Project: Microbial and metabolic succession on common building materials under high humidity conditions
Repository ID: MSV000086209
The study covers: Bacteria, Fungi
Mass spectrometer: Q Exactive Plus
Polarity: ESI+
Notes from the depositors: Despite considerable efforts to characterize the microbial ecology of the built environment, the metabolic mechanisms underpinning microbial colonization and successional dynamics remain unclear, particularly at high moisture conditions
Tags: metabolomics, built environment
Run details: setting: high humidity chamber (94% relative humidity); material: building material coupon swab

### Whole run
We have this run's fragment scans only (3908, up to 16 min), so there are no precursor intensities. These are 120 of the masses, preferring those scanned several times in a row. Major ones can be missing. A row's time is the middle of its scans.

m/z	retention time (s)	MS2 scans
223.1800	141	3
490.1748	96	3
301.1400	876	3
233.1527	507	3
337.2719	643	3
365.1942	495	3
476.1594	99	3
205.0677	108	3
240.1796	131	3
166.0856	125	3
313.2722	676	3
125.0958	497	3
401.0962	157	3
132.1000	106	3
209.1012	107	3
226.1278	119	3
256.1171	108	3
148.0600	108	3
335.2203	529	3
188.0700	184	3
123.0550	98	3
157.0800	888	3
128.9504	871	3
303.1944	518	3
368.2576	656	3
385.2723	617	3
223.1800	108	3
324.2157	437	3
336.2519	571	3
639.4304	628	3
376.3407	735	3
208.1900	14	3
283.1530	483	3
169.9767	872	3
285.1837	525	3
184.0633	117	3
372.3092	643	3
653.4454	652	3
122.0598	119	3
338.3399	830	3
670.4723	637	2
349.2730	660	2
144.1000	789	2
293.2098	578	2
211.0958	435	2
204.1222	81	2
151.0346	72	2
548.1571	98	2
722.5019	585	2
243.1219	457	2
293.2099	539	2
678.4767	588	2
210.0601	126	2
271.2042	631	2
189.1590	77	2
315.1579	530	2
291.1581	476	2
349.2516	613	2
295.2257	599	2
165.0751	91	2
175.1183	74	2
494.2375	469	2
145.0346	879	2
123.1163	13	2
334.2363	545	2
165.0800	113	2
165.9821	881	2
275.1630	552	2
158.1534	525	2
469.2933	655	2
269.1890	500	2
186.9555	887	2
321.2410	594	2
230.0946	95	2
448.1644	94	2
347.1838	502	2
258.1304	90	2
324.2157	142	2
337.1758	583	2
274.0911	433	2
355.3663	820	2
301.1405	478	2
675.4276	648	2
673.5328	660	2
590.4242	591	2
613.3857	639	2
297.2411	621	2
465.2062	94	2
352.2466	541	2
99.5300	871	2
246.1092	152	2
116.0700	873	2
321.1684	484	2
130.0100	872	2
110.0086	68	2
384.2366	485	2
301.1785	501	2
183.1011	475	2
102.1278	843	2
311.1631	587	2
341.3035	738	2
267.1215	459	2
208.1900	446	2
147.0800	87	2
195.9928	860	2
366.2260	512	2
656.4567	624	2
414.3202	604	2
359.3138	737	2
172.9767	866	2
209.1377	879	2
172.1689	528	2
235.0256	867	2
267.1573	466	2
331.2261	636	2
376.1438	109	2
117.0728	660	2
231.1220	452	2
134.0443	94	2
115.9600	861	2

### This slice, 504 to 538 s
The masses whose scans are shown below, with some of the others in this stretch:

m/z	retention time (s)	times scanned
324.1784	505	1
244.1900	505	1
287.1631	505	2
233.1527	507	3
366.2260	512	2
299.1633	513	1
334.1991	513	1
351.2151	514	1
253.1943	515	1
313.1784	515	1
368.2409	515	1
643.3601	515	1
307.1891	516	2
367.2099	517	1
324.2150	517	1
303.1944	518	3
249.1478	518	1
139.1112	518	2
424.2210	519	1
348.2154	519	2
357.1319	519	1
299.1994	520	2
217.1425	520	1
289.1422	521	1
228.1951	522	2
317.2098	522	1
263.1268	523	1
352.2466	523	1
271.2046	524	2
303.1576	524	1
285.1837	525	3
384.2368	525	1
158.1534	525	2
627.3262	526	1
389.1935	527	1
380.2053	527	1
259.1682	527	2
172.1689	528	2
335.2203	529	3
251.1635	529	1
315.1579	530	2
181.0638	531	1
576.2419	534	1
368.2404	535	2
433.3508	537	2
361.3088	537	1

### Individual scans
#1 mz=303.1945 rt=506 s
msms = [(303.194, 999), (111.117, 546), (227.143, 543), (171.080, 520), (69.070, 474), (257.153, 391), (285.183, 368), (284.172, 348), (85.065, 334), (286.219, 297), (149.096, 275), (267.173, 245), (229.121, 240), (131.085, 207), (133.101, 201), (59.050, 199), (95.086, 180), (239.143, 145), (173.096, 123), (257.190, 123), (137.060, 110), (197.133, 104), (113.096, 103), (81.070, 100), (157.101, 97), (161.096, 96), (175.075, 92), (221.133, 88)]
The ion is C19H27O3+.
Annotated peaks:
  303.194 = C19H27O3+ precursor
  285.183 = C19H25O2+
  267.173 = C19H23O+
  257.190 = C18H25O+
  257.153 = C17H21O2+
  239.143 = C17H19O+
  229.121 = C15H17O2+
  227.143 = C16H19O+
  221.133 = C17H17+
  197.133 = C15H17+
  175.075 = C11H11O2+
  173.096 = C12H13O+
  171.080 = C12H11O+
  161.096 = C11H13O+
  157.101 = C12H13+
  149.096 = C10H13O+
  137.060 = C8H9O2+
  133.101 = C10H13+
  131.085 = C10H11+
  113.096 = C7H13O+
  111.117 = C8H15+
  95.086 = C7H11+
  85.065 = C5H9O+
  81.070 = C6H9+
  69.070 = C5H9+
  59.050 = C3H7O+

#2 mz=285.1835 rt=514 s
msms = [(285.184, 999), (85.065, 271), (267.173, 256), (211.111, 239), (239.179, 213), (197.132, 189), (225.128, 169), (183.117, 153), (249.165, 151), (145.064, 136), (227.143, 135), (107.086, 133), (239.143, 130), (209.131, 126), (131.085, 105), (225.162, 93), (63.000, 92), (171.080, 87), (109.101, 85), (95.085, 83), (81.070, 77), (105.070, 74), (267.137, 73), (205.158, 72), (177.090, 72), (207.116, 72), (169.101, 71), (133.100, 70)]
The ion is C19H25O2+.
Annotated peaks:
  285.184 = C19H25O2+ precursor
  267.173 = C19H23O+
  249.165 = C19H21+
  239.179 = C18H23+
  239.143 = C17H19O+
  227.143 = C16H19O+
  225.162 = C17H21+
  225.128 = C16H17O+
  211.111 = C15H15O+
  209.131 = C16H17+
  207.116 = C16H15+
  205.158 = C14H21O+
  197.132 = C15H17+
  183.117 = C14H15+
  177.090 = C11H13O2+
  171.080 = C12H11O+
  169.101 = C13H13+
  145.064 = C10H9O+
  133.100 = C10H13+
  131.085 = C10H11+
  109.101 = C8H13+
  107.086 = C8H11+
  105.070 = C8H9+
  95.085 = C7H11+
  85.065 = C5H9O+
  81.070 = C6H9+

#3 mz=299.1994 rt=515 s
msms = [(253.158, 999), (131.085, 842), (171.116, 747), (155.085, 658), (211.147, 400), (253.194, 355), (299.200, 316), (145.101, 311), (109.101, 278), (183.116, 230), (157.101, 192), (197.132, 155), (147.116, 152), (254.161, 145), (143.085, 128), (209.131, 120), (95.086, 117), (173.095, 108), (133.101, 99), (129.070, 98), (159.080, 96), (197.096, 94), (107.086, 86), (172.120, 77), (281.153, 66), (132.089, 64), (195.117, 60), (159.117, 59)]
The ion is C20H27O2+.
Annotated peaks:
  299.200 = C20H27O2+ precursor
  253.194 = C19H25+
  253.158 = C18H21O+
  211.147 = C16H19+
  197.132 = C15H17+
  197.096 = C14H13O+
  195.117 = C15H15+
  183.116 = C14H15+
  173.095 = C12H13O+
  171.116 = C13H15+
  159.117 = C12H15+
  159.080 = C11H11O+
  157.101 = C12H13+
  155.085 = C12H11+
  147.116 = C11H15+
  145.101 = C11H13+
  143.085 = C11H11+
  133.101 = C10H13+
  131.085 = C10H11+
  129.070 = C10H9+
  109.101 = C8H13+
  107.086 = C8H11+
  95.086 = C7H11+

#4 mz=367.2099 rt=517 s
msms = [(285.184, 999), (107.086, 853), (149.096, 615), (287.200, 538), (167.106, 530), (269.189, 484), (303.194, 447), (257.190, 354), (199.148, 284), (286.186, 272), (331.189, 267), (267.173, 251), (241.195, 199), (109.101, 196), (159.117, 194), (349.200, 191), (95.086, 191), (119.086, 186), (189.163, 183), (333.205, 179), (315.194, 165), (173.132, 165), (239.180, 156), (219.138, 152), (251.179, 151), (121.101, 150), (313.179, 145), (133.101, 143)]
The ion is C20H31O6+.
Annotated peaks:
  349.200 = C20H29O5+
  331.189 = C20H27O4+
  313.179 = C20H25O3+
  303.194 = C19H27O3+
  287.200 = C19H27O2+
  285.184 = C19H25O2+
  269.189 = C19H25O+
  267.173 = C19H23O+
  257.190 = C18H25O+
  251.179 = C19H23+
  241.195 = C18H25+
  239.180 = C18H23+
  219.138 = C14H19O2+
  199.148 = C15H19+
  189.163 = C14H21+
  173.132 = C13H17+
  167.106 = C10H15O2+
  159.117 = C12H15+
  149.096 = C10H13O+
  133.101 = C10H13+
  121.101 = C9H13+
  119.086 = C9H11+
  109.101 = C8H13+
  107.086 = C8H11+
  95.086 = C7H11+

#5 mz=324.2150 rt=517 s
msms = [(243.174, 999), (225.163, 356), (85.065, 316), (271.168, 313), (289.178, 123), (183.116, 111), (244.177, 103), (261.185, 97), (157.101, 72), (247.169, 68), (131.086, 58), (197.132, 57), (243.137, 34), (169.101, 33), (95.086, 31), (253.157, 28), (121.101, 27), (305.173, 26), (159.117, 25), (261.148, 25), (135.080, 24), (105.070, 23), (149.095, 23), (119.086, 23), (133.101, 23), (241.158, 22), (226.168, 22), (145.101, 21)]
C18H30NO4+; most likely C18H26O4 as [M+NH4]+. No structure assigned.
Annotated peaks:
  289.178 = C18H25O3+
  271.168 = C18H23O2+
  261.185 = C17H25O2+
  247.169 = C16H23O2+
  243.174 = C17H23O+
  225.163 = C17H21+
  197.132 = C15H17+
  157.101 = C12H13+
  131.086 = C10H11+
  85.065 = C5H9O+

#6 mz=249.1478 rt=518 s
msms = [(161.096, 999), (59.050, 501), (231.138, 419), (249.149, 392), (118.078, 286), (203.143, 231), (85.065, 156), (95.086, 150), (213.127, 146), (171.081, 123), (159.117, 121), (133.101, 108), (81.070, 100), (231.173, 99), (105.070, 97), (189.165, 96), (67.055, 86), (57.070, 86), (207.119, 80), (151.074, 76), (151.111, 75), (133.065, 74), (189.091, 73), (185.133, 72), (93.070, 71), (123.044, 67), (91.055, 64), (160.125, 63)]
The ion is C15H21O3+.
Annotated peaks:
  249.149 = C15H21O3+ precursor
  231.138 = C15H19O2+
  213.127 = C15H17O+
  203.143 = C14H19O+
  189.091 = C12H13O2+
  185.133 = C14H17+
  171.081 = C12H11O+
  161.096 = C11H13O+
  159.117 = C12H15+
  151.111 = C10H15O+
  133.101 = C10H13+
  133.065 = C9H9O+
  123.044 = C7H7O2+
  118.078 = C9H10+•
  105.070 = C8H9+
  95.086 = C7H11+
  93.070 = C7H9+
  91.055 = C7H7+
  85.065 = C5H9O+
  81.070 = C6H9+
  67.055 = C5H7+
  59.050 = C3H7O+
  57.070 = C4H9+

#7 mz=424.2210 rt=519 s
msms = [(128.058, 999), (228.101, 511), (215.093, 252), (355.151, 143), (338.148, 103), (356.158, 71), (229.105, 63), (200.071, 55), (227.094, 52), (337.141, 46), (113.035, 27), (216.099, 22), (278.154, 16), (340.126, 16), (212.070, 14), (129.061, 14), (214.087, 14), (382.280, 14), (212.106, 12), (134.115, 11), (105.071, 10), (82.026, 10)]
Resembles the [M+H]+ spectrum of Asperversiamide H (C=CC(C)(C)C1(CC2NC(=O)C3CCCN3C2=O)C(=O)Nc2cc3c(cc21)C=CC(C)(C)O3, m/z 450.2387); the precursor differs by -C2H2. That gives C24H29N3O4 ([M+H]+). Most simply C2H2 fewer, position undetermined. The link is tentative.
Annotated peaks:
  355.151 = C19H21N3O4+•
  338.148 = C19H20N3O3+
  278.154 = C19H20NO+
  228.101 = C14H14NO2+
  215.093 = C13H13NO2+•
  200.071 = C12H10NO2+

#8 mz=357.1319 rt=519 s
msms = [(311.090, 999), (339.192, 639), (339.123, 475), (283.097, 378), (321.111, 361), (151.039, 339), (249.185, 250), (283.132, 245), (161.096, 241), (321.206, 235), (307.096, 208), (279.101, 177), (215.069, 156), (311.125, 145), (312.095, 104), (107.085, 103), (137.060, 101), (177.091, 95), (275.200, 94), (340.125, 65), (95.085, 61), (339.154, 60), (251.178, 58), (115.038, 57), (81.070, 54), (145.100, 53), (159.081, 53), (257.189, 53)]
C20H21O6+; most likely C20H20O6 as [M+H]+. No structure assigned.
Annotated peaks:
  339.123 = C20H19O5+
  321.111 = C20H17O4+
  311.090 = C18H15O5+
  307.096 = C19H15O4+
  283.132 = C18H19O3+
  283.097 = C17H15O4+
  279.101 = C18H15O3+
  215.069 = C13H11O3+
  177.091 = C11H13O2+
  161.096 = C11H13O+
  159.081 = C11H11O+
  151.039 = C8H7O3+
  145.100 = C11H13+
  137.060 = C8H9O2+
  115.038 = C5H7O3+
  107.085 = C8H11+
  95.085 = C7H11+
  81.070 = C6H9+

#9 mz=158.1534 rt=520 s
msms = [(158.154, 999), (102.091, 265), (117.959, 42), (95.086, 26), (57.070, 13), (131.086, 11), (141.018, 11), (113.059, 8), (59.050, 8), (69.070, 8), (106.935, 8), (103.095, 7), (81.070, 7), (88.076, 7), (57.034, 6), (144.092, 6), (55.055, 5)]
C9H20NO+; most likely C9H19NO as [M+H]+. No structure assigned.
Annotated peaks:
  158.154 = C9H20NO+ precursor
  102.091 = C5H12NO+
  95.086 = C7H11+
  57.070 = C4H9+

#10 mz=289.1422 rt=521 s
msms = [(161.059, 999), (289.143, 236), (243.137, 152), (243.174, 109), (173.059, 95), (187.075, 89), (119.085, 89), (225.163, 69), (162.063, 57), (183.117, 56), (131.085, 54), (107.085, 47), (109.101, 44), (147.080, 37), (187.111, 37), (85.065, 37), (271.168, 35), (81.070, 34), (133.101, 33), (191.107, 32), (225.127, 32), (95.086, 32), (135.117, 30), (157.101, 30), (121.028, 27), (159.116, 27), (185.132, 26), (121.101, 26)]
C17H21O4+; most likely C17H20O4 as [M+H]+. No structure assigned.
Annotated peaks:
  289.143 = C17H21O4+ precursor
  243.137 = C16H19O2+
  187.075 = C12H11O2+
  183.117 = C14H15+
  173.059 = C11H9O2+
  161.059 = C10H9O2+
  131.085 = C10H11+
  119.085 = C9H11+
  109.101 = C8H13+
  107.085 = C8H11+
Possible structures for C17H20O4 [M+H]+ (probability):
  CC1(C(=O)O)CCCC2(C)c3ccc(O)cc3C(=O)CC12 0.44
  none of these 0.56

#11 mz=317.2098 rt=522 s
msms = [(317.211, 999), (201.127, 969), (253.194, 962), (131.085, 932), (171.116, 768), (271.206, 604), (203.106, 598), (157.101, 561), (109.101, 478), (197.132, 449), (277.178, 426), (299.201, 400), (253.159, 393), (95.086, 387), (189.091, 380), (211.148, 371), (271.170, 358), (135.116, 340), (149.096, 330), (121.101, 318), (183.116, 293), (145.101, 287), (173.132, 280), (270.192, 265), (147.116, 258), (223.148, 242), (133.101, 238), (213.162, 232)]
The ion is C20H29O3+.
Annotated peaks:
  317.211 = C20H29O3+ precursor
  299.201 = C20H27O2+
  277.178 = C17H25O3+
  271.206 = C19H27O+
  271.170 = C18H23O2+
  253.194 = C19H25+
  253.159 = C18H21O+
  223.148 = C17H19+
  211.148 = C16H19+
  203.106 = C13H15O2+
  201.127 = C14H17O+
  197.132 = C15H17+
  189.091 = C12H13O2+
  183.116 = C14H15+
  173.132 = C13H17+
  171.116 = C13H15+
  157.101 = C12H13+
  149.096 = C10H13O+
  147.116 = C11H15+
  145.101 = C11H13+
  135.116 = C10H15+
  133.101 = C10H13+
  131.085 = C10H11+
  121.101 = C9H13+
  109.101 = C8H13+
  95.086 = C7H11+

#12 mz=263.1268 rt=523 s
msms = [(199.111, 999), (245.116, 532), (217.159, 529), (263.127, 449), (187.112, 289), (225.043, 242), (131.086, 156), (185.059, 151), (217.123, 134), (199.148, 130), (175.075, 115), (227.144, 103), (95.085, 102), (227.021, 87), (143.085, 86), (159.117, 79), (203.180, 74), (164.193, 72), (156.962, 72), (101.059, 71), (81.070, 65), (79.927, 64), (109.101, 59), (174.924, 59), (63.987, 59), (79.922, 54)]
C15H19O4+; most likely C15H18O4 as [M+H]+. No structure assigned.
Annotated peaks:
  263.127 = C15H19O4+ precursor
  245.116 = C15H17O3+
  217.123 = C14H17O2+
  199.111 = C14H15O+
  187.112 = C13H15O+
  185.059 = C12H9O2+
  175.075 = C11H11O2+
  159.117 = C12H15+
  143.085 = C11H11+
  131.086 = C10H11+
  109.101 = C8H13+
  101.059 = C5H9O2+
  95.085 = C7H11+
  81.070 = C6H9+

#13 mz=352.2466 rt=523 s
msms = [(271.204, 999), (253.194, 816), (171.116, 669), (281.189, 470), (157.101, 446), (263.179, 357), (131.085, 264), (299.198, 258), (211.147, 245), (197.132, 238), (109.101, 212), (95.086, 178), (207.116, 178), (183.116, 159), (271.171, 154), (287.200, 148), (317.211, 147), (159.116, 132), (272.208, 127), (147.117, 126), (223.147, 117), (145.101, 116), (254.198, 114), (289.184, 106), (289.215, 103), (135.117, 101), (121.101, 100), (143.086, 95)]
C20H34NO4+; most likely C20H30O4 as [M+NH4]+. No structure assigned.
Annotated peaks:
  317.211 = C20H29O3+
  289.215 = C19H29O2+
  287.200 = C19H27O2+
  281.189 = C20H25O+
  271.204 = C19H27O+
  263.179 = C20H23+
  253.194 = C19H25+
  223.147 = C17H19+
  183.116 = C14H15+
  171.116 = C13H15+
  159.116 = C12H15+
  157.101 = C12H13+
  147.117 = C11H15+
  145.101 = C11H13+
  143.086 = C11H11+
  135.117 = C10H15+
  131.085 = C10H11+
  121.101 = C9H13+
  109.101 = C8H13+
  95.086 = C7H11+

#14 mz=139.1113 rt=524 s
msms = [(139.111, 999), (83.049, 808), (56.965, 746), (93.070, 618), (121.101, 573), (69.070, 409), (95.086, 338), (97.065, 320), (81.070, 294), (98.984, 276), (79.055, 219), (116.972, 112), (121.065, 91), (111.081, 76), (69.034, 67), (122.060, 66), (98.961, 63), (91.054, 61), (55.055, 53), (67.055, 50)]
The ion is C9H15O+.
Annotated peaks:
  139.111 = C9H15O+ precursor
  121.101 = C9H13+
  111.081 = C7H11O+
  97.065 = C6H9O+
  95.086 = C7H11+
  93.070 = C7H9+
  91.054 = C7H7+
  83.049 = C5H7O+
  81.070 = C6H9+
  79.055 = C6H7+
  69.070 = C5H9+
  69.034 = C4H5O+
  67.055 = C5H7+
  55.055 = C4H7+

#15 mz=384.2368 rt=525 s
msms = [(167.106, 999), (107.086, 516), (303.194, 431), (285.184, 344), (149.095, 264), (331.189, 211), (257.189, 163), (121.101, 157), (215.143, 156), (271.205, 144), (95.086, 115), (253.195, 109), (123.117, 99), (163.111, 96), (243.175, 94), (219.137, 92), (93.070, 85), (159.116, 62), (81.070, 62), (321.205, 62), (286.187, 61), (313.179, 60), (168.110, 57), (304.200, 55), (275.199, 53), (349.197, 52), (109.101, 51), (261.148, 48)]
C20H34NO6+; most likely C20H30O6 as [M+NH4]+. No structure assigned.
Annotated peaks:
  331.189 = C20H27O4+
  321.205 = C19H29O4+
  313.179 = C20H25O3+
  303.194 = C19H27O3+
  285.184 = C19H25O2+
  275.199 = C18H27O2+
  271.205 = C19H27O+
  257.189 = C18H25O+
  253.195 = C19H25+
  243.175 = C17H23O+
  219.137 = C14H19O2+
  167.106 = C10H15O2+
  163.111 = C11H15O+
  159.116 = C12H15+
  149.095 = C10H13O+
  123.117 = C9H15+
  121.101 = C9H13+
  109.101 = C8H13+
  107.086 = C8H11+
  95.086 = C7H11+
  93.070 = C7H9+
  81.070 = C6H9+

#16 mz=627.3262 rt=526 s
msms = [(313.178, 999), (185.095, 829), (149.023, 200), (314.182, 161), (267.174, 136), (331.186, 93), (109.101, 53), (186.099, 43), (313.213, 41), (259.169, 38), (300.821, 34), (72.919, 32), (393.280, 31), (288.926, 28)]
Small ions: 109.101 C8H13+. Ranked ion formulas (unconfirmed): C34H47N2O9+ 0.09.

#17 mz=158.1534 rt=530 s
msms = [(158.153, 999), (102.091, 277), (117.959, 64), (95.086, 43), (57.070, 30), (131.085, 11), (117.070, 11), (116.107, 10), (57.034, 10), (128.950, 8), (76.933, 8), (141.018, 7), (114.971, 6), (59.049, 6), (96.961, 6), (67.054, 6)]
C9H20NO+; most likely C9H19NO as [M+H]+. No structure assigned.
Annotated peaks:
  158.153 = C9H20NO+ precursor
  102.091 = C5H12NO+
  95.086 = C7H11+
  57.070 = C4H9+

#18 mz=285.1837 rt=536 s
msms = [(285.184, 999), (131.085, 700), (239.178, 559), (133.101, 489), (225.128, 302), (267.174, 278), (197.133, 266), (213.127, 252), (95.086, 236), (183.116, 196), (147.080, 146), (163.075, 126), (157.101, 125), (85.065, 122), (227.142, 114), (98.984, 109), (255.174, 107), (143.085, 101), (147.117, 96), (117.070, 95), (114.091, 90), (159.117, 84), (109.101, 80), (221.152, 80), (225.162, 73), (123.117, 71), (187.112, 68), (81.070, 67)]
The ion is C19H25O2+.
Annotated peaks:
  285.184 = C19H25O2+ precursor
  267.174 = C19H23O+
  255.174 = C18H23O+
  239.178 = C18H23+
  227.142 = C16H19O+
  225.162 = C17H21+
  225.128 = C16H17O+
  221.152 = C14H21O2+
  213.127 = C15H17O+
  197.133 = C15H17+
  187.112 = C13H15O+
  183.116 = C14H15+
  163.075 = C10H11O2+
  159.117 = C12H15+
  157.101 = C12H13+
  147.117 = C11H15+
  147.080 = C10H11O+
  143.085 = C11H11+
  133.101 = C10H13+
  131.085 = C10H11+
  123.117 = C9H15+
  117.070 = C9H9+
  109.101 = C8H13+
  95.086 = C7H11+
  85.065 = C5H9O+
  81.070 = C6H9+

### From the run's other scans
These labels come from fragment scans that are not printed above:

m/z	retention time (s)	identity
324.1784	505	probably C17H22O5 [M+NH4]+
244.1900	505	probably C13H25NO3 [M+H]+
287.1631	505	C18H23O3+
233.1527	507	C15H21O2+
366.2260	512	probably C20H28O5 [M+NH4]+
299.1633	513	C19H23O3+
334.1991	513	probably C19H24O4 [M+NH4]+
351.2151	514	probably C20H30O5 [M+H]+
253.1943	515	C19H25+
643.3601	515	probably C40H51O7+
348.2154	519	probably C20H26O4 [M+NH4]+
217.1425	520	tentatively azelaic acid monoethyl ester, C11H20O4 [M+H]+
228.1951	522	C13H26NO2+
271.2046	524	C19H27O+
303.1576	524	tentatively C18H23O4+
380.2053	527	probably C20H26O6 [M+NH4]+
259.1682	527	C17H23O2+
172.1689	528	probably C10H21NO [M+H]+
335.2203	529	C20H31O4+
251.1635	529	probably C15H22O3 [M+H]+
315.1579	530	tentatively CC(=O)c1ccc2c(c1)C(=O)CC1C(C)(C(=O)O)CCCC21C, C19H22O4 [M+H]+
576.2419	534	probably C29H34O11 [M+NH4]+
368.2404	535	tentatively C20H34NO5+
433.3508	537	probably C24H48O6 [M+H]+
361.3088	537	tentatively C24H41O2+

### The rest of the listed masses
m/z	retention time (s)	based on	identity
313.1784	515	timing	probably [M+H-H2O]+ of the molecule that gives 348.2154 (C20H26O4)
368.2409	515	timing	probably [M+NH4]+ of the molecule that gives 351.2151 (C20H30O5)
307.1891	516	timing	probably [M+H]+ of the molecule that gives 324.2150 (C18H26O4)
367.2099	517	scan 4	C20H31O6+
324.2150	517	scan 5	probably C18H26O4 [M+NH4]+
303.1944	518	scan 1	C19H27O3+
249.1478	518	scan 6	C15H21O3+
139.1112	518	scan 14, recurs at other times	C9H15O+ (perhaps background, or a peak's tail)
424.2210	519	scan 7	probably C24H29N3O4 [M+H]+
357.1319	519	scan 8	probably C20H20O6 [M+H]+
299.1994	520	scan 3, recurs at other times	C20H27O2+ (perhaps background, or a peak's tail)
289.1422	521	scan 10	probably C17H20O4 [M+H]+
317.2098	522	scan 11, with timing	probably [M+H-H2O]+ of the molecule that gives 352.2466 (C20H30O4)
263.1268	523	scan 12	probably C15H18O4 [M+H]+
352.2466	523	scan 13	probably C20H30O4 [M+NH4]+
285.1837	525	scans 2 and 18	C19H25O2+
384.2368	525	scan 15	probably C20H30O6 [M+NH4]+
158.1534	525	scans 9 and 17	probably C9H19NO [M+H]+
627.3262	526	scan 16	not assigned
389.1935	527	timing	probably [M+Na]+ of the molecule that gives 384.2368 (C20H30O6)
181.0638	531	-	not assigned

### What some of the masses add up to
- At 514 s, 2 masses probably come from one molecule, C20H30O5: 351.2151 [M+H]+ and 368.2409 [M+NH4]+.
- At 517 s, 2 masses probably come from one molecule, C18H26O4: 324.2150 [M+NH4]+ and 307.1891 [M+H]+.
- At 519 s, 2 masses probably come from one molecule, C20H26O4: 348.2154 [M+NH4]+ and 313.1784 [M+H-H2O]+.
- At 523 s, 2 masses probably come from one molecule, C20H30O4: 352.2466 [M+NH4]+ and 317.2098 [M+H-H2O]+.
- At 525 s, 2 masses probably come from one molecule, C20H30O6: 384.2368 [M+NH4]+ and 389.1935 [M+Na]+.